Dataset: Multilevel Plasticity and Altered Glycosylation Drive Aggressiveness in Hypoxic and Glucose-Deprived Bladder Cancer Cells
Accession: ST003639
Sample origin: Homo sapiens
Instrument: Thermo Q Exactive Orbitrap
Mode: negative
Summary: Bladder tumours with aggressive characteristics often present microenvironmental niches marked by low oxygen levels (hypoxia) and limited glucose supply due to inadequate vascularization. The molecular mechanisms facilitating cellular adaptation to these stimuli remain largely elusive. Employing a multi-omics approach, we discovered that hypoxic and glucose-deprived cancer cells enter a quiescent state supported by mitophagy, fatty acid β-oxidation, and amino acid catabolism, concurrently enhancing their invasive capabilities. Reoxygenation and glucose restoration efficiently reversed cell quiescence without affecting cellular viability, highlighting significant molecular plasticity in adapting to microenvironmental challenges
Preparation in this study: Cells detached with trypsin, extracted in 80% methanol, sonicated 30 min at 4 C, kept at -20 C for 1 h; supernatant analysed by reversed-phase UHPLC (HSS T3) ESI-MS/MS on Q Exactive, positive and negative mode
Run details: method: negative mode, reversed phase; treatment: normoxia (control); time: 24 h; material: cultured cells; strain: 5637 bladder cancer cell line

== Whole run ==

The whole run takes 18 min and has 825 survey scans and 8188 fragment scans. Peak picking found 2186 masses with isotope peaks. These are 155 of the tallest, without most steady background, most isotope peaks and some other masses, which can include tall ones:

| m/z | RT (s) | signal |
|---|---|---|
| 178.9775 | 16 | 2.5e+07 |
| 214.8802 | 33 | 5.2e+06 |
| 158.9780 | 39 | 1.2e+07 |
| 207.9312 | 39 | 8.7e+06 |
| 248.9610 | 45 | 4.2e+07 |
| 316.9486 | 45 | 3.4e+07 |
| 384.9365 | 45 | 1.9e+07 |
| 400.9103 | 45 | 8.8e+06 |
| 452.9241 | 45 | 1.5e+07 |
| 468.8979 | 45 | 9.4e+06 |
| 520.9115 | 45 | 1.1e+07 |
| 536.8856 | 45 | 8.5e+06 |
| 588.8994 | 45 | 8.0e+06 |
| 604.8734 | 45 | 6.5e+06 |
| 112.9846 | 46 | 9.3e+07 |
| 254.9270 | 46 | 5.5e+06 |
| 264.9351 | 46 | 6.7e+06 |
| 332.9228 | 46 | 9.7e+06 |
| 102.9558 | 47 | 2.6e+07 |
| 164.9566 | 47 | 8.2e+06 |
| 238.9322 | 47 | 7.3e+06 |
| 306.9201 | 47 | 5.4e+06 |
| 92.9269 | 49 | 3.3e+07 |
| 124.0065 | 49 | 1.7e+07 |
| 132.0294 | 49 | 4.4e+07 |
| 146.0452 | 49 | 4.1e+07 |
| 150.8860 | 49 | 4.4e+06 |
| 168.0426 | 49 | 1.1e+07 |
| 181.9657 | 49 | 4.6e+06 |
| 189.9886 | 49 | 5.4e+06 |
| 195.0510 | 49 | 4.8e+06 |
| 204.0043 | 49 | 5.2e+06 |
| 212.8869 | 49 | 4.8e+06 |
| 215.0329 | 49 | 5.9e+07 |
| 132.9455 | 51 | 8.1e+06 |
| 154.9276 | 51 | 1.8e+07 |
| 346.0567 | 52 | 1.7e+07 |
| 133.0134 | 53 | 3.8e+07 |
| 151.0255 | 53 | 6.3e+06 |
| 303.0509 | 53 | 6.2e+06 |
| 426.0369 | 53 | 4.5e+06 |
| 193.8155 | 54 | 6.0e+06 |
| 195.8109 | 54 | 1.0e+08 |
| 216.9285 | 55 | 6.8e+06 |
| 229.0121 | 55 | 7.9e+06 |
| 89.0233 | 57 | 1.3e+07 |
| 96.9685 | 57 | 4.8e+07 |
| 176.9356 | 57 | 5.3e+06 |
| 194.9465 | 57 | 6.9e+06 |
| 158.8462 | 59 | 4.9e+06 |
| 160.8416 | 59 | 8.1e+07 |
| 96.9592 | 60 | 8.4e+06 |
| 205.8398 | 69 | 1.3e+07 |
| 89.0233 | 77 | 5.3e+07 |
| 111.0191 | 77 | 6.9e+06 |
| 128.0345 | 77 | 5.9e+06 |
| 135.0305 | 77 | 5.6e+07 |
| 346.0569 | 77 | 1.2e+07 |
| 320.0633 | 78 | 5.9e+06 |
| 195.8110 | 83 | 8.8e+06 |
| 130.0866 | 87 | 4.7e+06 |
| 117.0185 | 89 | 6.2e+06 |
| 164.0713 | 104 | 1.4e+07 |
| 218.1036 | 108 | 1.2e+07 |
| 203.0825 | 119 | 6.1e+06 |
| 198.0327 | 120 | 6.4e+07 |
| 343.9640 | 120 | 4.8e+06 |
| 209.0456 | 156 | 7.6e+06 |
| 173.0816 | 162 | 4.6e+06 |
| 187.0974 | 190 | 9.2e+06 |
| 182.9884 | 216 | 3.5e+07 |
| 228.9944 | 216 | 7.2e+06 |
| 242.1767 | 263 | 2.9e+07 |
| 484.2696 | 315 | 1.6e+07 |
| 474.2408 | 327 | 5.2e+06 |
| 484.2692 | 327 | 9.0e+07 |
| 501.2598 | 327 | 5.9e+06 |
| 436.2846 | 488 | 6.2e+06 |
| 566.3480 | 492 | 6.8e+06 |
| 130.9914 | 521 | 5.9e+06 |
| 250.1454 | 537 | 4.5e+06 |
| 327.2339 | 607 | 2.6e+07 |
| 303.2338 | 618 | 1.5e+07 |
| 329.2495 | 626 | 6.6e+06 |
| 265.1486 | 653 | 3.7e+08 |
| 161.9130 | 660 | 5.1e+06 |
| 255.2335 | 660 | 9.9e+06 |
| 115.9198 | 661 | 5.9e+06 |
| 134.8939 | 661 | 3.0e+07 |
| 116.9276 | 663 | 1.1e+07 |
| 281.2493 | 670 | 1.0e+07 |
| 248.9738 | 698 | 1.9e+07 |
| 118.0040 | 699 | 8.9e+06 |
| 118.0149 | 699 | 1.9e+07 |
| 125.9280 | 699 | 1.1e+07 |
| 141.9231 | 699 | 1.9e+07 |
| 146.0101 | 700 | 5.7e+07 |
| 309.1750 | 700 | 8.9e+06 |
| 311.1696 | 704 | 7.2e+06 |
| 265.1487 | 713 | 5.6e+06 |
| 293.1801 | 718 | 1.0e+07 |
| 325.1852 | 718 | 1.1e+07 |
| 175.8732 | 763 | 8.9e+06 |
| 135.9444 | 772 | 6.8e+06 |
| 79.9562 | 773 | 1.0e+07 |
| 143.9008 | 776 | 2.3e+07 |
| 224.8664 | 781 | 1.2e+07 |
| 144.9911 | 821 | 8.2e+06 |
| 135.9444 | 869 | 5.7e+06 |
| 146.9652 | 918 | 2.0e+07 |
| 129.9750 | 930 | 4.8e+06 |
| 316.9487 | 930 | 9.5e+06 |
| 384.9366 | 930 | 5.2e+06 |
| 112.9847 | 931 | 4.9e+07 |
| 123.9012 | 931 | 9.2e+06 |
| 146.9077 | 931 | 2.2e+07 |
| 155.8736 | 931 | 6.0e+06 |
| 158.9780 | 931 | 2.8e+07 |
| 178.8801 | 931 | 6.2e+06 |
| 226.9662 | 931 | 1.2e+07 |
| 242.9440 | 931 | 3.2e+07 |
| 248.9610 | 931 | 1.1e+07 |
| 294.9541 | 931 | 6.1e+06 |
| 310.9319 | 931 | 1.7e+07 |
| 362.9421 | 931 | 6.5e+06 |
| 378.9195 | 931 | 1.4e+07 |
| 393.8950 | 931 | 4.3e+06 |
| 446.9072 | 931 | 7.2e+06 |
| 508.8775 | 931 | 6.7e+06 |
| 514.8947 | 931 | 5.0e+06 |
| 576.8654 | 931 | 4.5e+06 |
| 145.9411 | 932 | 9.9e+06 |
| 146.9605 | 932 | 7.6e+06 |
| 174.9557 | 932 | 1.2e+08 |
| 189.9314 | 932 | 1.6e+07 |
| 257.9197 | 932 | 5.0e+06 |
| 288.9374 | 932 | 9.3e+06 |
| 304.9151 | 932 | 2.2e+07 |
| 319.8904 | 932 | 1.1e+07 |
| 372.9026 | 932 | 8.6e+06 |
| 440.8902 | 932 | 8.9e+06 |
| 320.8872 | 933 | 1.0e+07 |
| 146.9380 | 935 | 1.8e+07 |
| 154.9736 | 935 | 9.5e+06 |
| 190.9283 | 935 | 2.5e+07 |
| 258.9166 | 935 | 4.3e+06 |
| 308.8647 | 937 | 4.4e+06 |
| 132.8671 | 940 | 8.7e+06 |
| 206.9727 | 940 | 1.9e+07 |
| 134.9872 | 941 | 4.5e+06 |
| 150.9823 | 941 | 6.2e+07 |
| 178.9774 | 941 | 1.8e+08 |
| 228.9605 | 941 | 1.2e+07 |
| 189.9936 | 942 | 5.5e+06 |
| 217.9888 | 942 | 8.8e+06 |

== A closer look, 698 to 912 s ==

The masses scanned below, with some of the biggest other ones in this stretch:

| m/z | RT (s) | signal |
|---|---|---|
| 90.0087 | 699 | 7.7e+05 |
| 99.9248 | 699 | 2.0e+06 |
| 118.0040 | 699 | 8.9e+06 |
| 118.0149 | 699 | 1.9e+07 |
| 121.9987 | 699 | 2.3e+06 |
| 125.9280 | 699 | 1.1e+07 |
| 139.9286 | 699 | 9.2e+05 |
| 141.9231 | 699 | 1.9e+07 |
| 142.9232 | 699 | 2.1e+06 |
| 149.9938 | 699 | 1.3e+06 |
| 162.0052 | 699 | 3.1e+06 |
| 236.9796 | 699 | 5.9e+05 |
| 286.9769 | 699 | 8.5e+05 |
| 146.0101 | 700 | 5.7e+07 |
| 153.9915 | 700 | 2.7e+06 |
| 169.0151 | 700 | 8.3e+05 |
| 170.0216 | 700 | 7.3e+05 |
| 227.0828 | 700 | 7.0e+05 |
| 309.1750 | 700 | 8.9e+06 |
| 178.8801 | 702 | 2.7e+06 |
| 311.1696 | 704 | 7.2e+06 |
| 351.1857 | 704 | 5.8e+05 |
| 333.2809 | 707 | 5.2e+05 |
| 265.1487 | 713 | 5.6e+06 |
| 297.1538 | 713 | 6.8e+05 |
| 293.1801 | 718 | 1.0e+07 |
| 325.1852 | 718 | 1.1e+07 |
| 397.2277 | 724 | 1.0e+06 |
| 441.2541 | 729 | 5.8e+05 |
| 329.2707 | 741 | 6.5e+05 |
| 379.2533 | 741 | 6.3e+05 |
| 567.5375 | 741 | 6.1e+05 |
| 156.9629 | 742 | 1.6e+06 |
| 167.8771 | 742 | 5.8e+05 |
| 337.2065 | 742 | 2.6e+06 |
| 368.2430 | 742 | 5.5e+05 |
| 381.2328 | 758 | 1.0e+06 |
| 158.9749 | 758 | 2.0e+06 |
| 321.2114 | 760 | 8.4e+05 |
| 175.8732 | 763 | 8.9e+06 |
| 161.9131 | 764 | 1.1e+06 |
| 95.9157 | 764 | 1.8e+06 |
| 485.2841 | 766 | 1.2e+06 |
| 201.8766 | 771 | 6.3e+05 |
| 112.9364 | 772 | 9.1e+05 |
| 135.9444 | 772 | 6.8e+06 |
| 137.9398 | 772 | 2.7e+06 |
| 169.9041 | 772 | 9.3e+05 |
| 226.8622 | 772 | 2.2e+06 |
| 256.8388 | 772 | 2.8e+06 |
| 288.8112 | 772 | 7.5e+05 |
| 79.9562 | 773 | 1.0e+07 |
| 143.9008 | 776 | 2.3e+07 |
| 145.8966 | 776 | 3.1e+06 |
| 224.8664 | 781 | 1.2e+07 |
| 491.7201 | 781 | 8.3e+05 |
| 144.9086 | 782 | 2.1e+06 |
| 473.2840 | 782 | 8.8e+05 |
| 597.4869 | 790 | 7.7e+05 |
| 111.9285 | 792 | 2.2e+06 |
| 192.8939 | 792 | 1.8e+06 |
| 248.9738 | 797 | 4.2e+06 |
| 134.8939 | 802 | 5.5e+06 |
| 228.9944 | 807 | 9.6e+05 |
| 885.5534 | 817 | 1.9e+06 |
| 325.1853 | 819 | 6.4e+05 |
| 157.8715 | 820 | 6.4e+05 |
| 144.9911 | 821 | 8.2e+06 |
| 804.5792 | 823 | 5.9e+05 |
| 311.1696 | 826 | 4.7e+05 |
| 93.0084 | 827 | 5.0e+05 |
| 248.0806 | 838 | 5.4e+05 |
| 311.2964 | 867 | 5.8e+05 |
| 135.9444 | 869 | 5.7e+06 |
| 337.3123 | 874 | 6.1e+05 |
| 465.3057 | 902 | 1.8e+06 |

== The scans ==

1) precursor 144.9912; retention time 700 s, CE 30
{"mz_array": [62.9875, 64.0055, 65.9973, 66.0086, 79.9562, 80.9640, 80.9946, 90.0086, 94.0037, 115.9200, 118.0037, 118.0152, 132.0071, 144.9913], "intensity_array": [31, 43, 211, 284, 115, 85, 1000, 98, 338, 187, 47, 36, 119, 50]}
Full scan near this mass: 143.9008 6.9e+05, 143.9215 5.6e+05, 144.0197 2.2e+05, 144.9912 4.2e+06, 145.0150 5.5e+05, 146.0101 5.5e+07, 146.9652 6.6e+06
Likely inorganic or metal-containing ion. A better scan would help confirm this. (p = 0.78)

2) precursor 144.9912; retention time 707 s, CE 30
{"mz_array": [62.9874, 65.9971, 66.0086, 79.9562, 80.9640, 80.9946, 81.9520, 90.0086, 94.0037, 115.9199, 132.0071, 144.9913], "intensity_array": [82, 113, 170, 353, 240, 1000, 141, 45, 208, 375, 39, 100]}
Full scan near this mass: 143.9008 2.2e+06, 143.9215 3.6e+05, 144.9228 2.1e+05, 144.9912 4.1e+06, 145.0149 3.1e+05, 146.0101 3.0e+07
Likely inorganic or metal-containing ion. A better scan would help confirm this. (p = 0.78)

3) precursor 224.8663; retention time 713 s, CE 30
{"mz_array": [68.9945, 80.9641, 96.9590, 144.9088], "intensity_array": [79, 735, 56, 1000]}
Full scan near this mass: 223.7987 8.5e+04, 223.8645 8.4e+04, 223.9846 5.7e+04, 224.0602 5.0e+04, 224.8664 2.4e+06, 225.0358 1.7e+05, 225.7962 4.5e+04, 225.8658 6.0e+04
Likely inorganic or metal-containing ion. (p = 0.80)

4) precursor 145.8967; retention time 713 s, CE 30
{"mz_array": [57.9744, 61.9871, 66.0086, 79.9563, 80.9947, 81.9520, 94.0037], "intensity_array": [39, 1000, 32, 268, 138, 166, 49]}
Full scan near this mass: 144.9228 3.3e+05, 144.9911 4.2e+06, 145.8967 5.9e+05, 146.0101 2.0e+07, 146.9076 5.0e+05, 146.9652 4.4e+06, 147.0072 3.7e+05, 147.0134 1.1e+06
Likely inorganic or metal-containing ion. (p = 0.80) The spectrum may be mixed.

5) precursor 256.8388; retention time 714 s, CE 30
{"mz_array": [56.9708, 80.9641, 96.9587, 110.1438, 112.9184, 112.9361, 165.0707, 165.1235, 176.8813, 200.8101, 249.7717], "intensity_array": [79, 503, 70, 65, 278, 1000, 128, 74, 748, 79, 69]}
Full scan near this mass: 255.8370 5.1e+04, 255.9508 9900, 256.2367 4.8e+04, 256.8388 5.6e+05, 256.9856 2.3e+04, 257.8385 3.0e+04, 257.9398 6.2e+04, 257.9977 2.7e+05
Likely inorganic or metal-containing ion. (p = 0.80)

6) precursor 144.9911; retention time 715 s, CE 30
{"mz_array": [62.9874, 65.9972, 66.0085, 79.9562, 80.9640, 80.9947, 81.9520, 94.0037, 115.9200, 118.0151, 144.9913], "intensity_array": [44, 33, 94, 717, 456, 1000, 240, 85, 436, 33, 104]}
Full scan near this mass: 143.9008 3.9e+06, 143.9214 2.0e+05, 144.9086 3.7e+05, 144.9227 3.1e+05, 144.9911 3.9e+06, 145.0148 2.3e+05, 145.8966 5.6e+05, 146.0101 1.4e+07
Likely inorganic or metal-containing ion. (p = 0.80)

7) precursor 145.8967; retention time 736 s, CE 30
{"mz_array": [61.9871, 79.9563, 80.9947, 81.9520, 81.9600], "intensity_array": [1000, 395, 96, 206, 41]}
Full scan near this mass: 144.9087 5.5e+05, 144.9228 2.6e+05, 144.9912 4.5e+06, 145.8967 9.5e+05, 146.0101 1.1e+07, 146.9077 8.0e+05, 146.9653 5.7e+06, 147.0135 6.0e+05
Likely inorganic or metal-containing ion. (p = 0.80) The spectrum may be mixed.

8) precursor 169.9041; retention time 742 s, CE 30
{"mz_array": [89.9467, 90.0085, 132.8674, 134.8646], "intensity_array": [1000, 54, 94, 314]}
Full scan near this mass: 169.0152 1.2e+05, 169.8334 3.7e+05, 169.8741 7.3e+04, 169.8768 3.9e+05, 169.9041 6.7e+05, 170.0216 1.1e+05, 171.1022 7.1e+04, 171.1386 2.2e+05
Likely inorganic or metal-containing ion. (p = 0.80) The spectrum may be mixed.

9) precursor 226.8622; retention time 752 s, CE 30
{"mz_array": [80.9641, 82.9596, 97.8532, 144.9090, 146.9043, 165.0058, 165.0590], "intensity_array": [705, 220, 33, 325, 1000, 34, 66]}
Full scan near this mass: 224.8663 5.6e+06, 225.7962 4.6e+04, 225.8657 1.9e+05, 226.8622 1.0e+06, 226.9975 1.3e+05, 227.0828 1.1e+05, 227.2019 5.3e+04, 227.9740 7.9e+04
Likely inorganic or metal-containing ion. (p = 0.80)

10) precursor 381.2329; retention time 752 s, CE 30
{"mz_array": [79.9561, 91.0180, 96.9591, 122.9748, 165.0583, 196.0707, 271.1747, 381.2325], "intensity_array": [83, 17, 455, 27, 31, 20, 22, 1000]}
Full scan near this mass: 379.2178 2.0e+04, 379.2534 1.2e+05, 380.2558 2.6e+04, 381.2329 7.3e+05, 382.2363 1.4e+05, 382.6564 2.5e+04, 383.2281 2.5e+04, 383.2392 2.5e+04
Ion formula probably C18H37O6S-. A better scan would help confirm this.

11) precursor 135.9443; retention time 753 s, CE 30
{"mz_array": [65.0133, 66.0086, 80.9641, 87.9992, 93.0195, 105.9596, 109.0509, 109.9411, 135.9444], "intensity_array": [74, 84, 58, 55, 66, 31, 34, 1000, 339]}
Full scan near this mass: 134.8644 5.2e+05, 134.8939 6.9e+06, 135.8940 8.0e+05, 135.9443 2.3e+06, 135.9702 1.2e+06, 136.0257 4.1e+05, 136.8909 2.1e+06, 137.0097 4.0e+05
Likely inorganic or metal-containing ion. A better scan would help confirm this. (p = 0.60) The spectrum may be mixed.

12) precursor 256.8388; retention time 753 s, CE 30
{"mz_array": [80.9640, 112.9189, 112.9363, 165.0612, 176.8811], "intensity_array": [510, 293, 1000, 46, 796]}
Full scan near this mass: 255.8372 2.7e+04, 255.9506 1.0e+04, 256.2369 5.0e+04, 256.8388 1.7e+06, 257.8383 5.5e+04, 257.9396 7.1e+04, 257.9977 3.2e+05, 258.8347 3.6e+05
Likely inorganic or metal-containing ion. (p = 0.80)

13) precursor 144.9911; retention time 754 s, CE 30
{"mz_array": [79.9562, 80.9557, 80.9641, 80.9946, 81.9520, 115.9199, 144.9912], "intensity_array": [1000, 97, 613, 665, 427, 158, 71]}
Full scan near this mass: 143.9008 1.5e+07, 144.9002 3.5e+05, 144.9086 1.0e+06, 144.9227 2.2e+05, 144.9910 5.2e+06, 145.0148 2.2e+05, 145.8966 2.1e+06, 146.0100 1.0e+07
Likely inorganic or metal-containing ion. (p = 0.80)

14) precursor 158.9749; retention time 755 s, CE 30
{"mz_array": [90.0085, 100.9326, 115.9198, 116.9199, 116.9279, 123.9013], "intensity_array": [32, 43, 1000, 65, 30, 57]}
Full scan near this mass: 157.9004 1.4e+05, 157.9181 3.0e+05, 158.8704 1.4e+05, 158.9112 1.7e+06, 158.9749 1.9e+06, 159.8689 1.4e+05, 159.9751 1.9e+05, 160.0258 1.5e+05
Likely inorganic or metal-containing ion. (p = 0.80) The spectrum may be mixed.

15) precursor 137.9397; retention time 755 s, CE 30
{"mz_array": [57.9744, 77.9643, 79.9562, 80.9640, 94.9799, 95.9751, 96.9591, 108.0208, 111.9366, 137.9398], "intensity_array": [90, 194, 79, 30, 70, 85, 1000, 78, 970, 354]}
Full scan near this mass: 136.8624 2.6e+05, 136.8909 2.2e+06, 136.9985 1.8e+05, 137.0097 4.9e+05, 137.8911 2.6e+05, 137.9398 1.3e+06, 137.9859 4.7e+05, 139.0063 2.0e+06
Likely inorganic or metal-containing ion. (p = 0.80)

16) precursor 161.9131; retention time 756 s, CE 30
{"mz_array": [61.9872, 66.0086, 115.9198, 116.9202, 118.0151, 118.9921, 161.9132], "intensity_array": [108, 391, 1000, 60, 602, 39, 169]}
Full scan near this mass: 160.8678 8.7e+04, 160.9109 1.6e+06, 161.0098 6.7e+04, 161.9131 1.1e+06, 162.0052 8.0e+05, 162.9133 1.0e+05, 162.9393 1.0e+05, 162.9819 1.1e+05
Likely inorganic or metal-containing ion. (p = 0.80)

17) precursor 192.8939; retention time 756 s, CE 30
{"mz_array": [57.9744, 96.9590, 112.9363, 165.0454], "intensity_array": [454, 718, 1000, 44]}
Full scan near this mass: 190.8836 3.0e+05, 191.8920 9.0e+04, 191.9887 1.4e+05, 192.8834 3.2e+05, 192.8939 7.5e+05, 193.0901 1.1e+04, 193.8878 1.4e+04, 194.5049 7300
Likely inorganic or metal-containing ion. (p = 0.80)

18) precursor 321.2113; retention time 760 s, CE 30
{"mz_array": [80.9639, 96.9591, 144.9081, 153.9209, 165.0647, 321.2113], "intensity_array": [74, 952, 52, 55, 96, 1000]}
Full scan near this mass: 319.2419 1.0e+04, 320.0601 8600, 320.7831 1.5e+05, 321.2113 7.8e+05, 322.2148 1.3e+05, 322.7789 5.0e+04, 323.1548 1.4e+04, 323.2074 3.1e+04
Ion formula probably C16H33O4S-. Another ion of the same compound would help confirm this.

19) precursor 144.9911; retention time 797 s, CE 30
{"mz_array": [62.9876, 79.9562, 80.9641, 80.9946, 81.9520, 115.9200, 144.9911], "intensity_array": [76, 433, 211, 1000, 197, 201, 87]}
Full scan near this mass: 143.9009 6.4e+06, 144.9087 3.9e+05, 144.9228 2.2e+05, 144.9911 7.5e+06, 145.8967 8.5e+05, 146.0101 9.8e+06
Likely inorganic or metal-containing ion. (p = 0.80)

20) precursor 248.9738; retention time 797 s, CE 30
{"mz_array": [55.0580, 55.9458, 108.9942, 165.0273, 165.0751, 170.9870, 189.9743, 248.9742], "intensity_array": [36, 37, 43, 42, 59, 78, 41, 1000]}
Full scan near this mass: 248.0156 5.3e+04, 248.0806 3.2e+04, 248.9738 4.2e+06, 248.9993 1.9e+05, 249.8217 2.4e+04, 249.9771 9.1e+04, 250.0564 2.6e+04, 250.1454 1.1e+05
Likely inorganic or metal-containing ion. A better scan would help confirm this. (p = 0.78)

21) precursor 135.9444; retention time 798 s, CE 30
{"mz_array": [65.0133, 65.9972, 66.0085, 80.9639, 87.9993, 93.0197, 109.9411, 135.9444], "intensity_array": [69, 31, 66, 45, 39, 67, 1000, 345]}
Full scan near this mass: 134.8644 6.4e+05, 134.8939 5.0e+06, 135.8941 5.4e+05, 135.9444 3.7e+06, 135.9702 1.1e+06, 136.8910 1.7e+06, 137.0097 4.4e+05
Likely inorganic or metal-containing ion. A better scan would help confirm this. (p = 0.69)

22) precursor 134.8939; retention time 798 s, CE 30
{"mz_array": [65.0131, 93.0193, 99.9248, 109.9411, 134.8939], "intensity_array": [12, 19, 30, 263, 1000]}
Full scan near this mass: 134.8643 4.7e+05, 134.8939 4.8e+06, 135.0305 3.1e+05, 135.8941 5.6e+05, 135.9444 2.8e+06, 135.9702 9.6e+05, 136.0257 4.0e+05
Likely inorganic or metal-containing ion. (p = 0.80)

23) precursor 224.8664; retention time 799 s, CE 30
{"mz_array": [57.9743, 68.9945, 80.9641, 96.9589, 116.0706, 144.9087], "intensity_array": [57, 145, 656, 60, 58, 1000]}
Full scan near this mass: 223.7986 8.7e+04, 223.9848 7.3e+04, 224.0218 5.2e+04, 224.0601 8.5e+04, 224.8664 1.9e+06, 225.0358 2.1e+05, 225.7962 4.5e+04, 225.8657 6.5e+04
Likely inorganic or metal-containing ion. (p = 0.80)

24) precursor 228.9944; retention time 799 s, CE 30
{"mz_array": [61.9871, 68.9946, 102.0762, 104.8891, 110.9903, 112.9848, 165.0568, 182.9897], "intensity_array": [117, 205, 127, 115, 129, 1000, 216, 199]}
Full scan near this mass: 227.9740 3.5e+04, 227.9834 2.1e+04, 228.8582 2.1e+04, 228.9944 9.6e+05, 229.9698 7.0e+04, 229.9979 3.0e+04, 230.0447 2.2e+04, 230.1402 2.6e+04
Ion formula probably C4H3F6O4-. A better scan would help confirm this.

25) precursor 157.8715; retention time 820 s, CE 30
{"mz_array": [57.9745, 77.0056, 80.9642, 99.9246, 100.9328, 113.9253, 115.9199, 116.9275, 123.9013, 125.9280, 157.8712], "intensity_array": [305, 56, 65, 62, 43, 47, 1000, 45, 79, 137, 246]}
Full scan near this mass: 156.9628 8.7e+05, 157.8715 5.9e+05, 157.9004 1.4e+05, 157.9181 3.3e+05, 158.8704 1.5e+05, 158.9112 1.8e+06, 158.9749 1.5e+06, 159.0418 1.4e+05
Likely inorganic or metal-containing ion. (p = 0.80) The spectrum may be mixed.

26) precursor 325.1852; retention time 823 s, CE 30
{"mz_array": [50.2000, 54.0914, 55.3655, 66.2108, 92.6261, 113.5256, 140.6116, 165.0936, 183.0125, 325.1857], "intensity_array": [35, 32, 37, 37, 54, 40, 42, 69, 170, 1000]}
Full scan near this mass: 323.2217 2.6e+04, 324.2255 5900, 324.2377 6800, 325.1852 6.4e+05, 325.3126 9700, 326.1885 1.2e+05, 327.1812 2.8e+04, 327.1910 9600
Ion formula probably C18H29O3S-. A better scan would help confirm this.

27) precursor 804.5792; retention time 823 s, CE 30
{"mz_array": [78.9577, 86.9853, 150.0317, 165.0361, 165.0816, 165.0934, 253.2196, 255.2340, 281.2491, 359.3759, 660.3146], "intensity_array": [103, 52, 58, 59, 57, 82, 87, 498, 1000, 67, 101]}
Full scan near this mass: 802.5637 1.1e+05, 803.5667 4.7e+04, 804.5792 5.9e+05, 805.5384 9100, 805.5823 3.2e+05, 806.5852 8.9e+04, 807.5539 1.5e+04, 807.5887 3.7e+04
Probably PC 34:1, C42H82NO8P, as [M+HCOO]-. (p = 0.87).
Peak assignments: 165.0934 = C10H13O2-; 253.2196 = C16H29O2-; 255.2340 = C16H31O2-; 281.2491 = C18H33O2-

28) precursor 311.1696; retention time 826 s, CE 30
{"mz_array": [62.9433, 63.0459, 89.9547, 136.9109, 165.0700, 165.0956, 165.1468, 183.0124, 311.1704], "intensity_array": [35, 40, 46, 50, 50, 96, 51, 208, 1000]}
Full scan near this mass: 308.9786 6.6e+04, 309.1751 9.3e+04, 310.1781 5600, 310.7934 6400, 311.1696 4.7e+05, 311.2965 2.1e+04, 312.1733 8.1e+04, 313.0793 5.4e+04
Ion formula probably C17H27O3S-. A better scan would help confirm this. (p = 0.71).
Peak assignments: 63.0459 = C2H7O2-; 165.0956 = C7H17O2S-; 183.0124 = C8H7O3S-; 311.1704 = C17H27O3S- precursor
Chance of each structure for C17H28O3S [M-H]-: C11-LAS, CCCCCCC(CCCC)c1ccc(S(=O)(=O)O)cc1 (13%); 4-undecan-3-ylbenzenesulfonic acid, CCCCCCCCC(CC)c1ccc(S(=O)(=O)O)cc1 (5%); 4-undecylbenzenesulfonic acid, CCCCCCCCCCCc1ccc(S(=O)(=O)O)cc1 (3%); something else (79%)

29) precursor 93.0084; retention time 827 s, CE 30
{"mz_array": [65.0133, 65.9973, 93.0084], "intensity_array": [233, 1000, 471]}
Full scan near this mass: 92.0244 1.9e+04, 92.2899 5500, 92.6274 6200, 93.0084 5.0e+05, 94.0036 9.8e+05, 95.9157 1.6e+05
Losses from the precursor: HCN to 65.9973, CO to 65.0133.

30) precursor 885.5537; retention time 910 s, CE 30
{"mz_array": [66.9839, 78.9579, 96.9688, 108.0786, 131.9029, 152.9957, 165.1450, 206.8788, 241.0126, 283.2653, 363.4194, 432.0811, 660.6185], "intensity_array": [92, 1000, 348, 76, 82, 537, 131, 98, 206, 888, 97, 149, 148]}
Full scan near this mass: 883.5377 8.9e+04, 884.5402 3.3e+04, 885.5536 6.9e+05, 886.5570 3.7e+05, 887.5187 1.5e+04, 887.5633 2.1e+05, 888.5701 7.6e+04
Ion formula probably C47H82O13P-. A better scan would help confirm this.

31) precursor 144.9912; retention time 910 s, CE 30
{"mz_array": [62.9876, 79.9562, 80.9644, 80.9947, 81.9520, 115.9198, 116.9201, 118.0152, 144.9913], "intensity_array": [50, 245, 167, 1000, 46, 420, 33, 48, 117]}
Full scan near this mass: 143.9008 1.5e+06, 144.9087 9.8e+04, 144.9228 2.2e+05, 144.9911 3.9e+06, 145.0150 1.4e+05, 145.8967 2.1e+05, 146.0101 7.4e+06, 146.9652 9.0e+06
Likely inorganic or metal-containing ion. (p = 0.80)

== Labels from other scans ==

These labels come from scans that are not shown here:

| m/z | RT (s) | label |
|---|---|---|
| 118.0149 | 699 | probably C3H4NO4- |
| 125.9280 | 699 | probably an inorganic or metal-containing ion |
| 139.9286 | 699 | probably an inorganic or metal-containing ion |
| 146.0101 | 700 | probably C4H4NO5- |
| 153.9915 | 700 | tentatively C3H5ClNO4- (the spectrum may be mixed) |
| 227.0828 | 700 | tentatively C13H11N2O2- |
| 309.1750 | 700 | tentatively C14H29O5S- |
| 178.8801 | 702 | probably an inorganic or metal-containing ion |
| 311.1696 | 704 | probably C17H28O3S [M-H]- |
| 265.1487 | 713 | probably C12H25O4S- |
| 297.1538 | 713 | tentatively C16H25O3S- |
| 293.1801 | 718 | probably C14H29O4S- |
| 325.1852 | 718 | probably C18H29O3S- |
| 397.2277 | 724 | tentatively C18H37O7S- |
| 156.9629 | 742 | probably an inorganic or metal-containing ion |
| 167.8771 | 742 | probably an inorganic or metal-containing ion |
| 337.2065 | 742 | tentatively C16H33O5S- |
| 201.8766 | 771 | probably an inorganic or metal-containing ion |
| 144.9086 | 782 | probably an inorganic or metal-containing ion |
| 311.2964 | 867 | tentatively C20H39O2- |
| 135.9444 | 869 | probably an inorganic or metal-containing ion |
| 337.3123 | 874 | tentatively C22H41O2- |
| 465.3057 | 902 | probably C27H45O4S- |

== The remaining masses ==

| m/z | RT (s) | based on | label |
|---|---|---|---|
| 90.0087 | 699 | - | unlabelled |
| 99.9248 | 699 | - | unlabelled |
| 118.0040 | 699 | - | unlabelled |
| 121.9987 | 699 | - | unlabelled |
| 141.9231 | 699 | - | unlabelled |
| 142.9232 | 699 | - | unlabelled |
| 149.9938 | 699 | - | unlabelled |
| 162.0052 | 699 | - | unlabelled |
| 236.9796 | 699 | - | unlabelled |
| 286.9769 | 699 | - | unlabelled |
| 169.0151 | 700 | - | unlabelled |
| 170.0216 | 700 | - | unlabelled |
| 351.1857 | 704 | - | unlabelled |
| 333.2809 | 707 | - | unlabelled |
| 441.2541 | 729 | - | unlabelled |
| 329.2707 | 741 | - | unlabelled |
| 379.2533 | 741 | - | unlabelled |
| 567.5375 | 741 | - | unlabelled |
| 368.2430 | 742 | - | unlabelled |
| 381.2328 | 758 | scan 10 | tentatively C18H37O6S- |
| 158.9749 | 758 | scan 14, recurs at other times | probably an inorganic or metal-containing ion (perhaps background, or a peak's tail) |
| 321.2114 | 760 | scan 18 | tentatively C16H33O4S- |
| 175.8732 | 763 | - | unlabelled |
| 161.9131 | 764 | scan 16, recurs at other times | probably an inorganic or metal-containing ion (perhaps background, or a peak's tail) |
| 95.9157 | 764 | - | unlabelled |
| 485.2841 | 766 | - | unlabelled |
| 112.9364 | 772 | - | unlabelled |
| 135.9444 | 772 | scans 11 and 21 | probably an inorganic or metal-containing ion |
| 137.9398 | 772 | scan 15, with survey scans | probably an isotope peak of 135.9444 |
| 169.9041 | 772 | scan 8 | probably an inorganic or metal-containing ion |
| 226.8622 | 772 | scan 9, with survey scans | probably an isotope peak of 224.8664 |
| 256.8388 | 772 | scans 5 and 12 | probably an inorganic or metal-containing ion |
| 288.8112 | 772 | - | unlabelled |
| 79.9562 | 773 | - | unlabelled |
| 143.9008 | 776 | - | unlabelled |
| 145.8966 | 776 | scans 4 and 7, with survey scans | probably an isotope peak of 143.9008 |
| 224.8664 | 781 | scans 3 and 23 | probably an inorganic or metal-containing ion |
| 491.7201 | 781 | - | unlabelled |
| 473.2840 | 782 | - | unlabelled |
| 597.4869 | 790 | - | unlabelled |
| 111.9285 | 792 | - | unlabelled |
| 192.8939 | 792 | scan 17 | probably an inorganic or metal-containing ion |
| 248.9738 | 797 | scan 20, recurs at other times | probably an inorganic or metal-containing ion (perhaps background, or a peak's tail) |
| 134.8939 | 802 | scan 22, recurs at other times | probably an inorganic or metal-containing ion (perhaps background, or a peak's tail) |
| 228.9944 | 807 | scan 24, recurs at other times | tentatively C4H3F6O4- (perhaps background, or a peak's tail) |
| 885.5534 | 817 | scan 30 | tentatively C47H82O13P- |
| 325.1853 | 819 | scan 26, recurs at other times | tentatively C18H29O3S- (perhaps background, or a peak's tail) |
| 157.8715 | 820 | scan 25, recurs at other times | probably an inorganic or metal-containing ion (perhaps background, or a peak's tail) |
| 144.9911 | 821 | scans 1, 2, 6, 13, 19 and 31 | probably an inorganic or metal-containing ion |
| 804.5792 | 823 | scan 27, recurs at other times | likely PC 34:1, C42H82NO8P [M+HCOO]- (perhaps background, or a peak's tail) |
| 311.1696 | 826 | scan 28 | tentatively C17H27O3S- |
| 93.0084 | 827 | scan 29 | unlabelled |
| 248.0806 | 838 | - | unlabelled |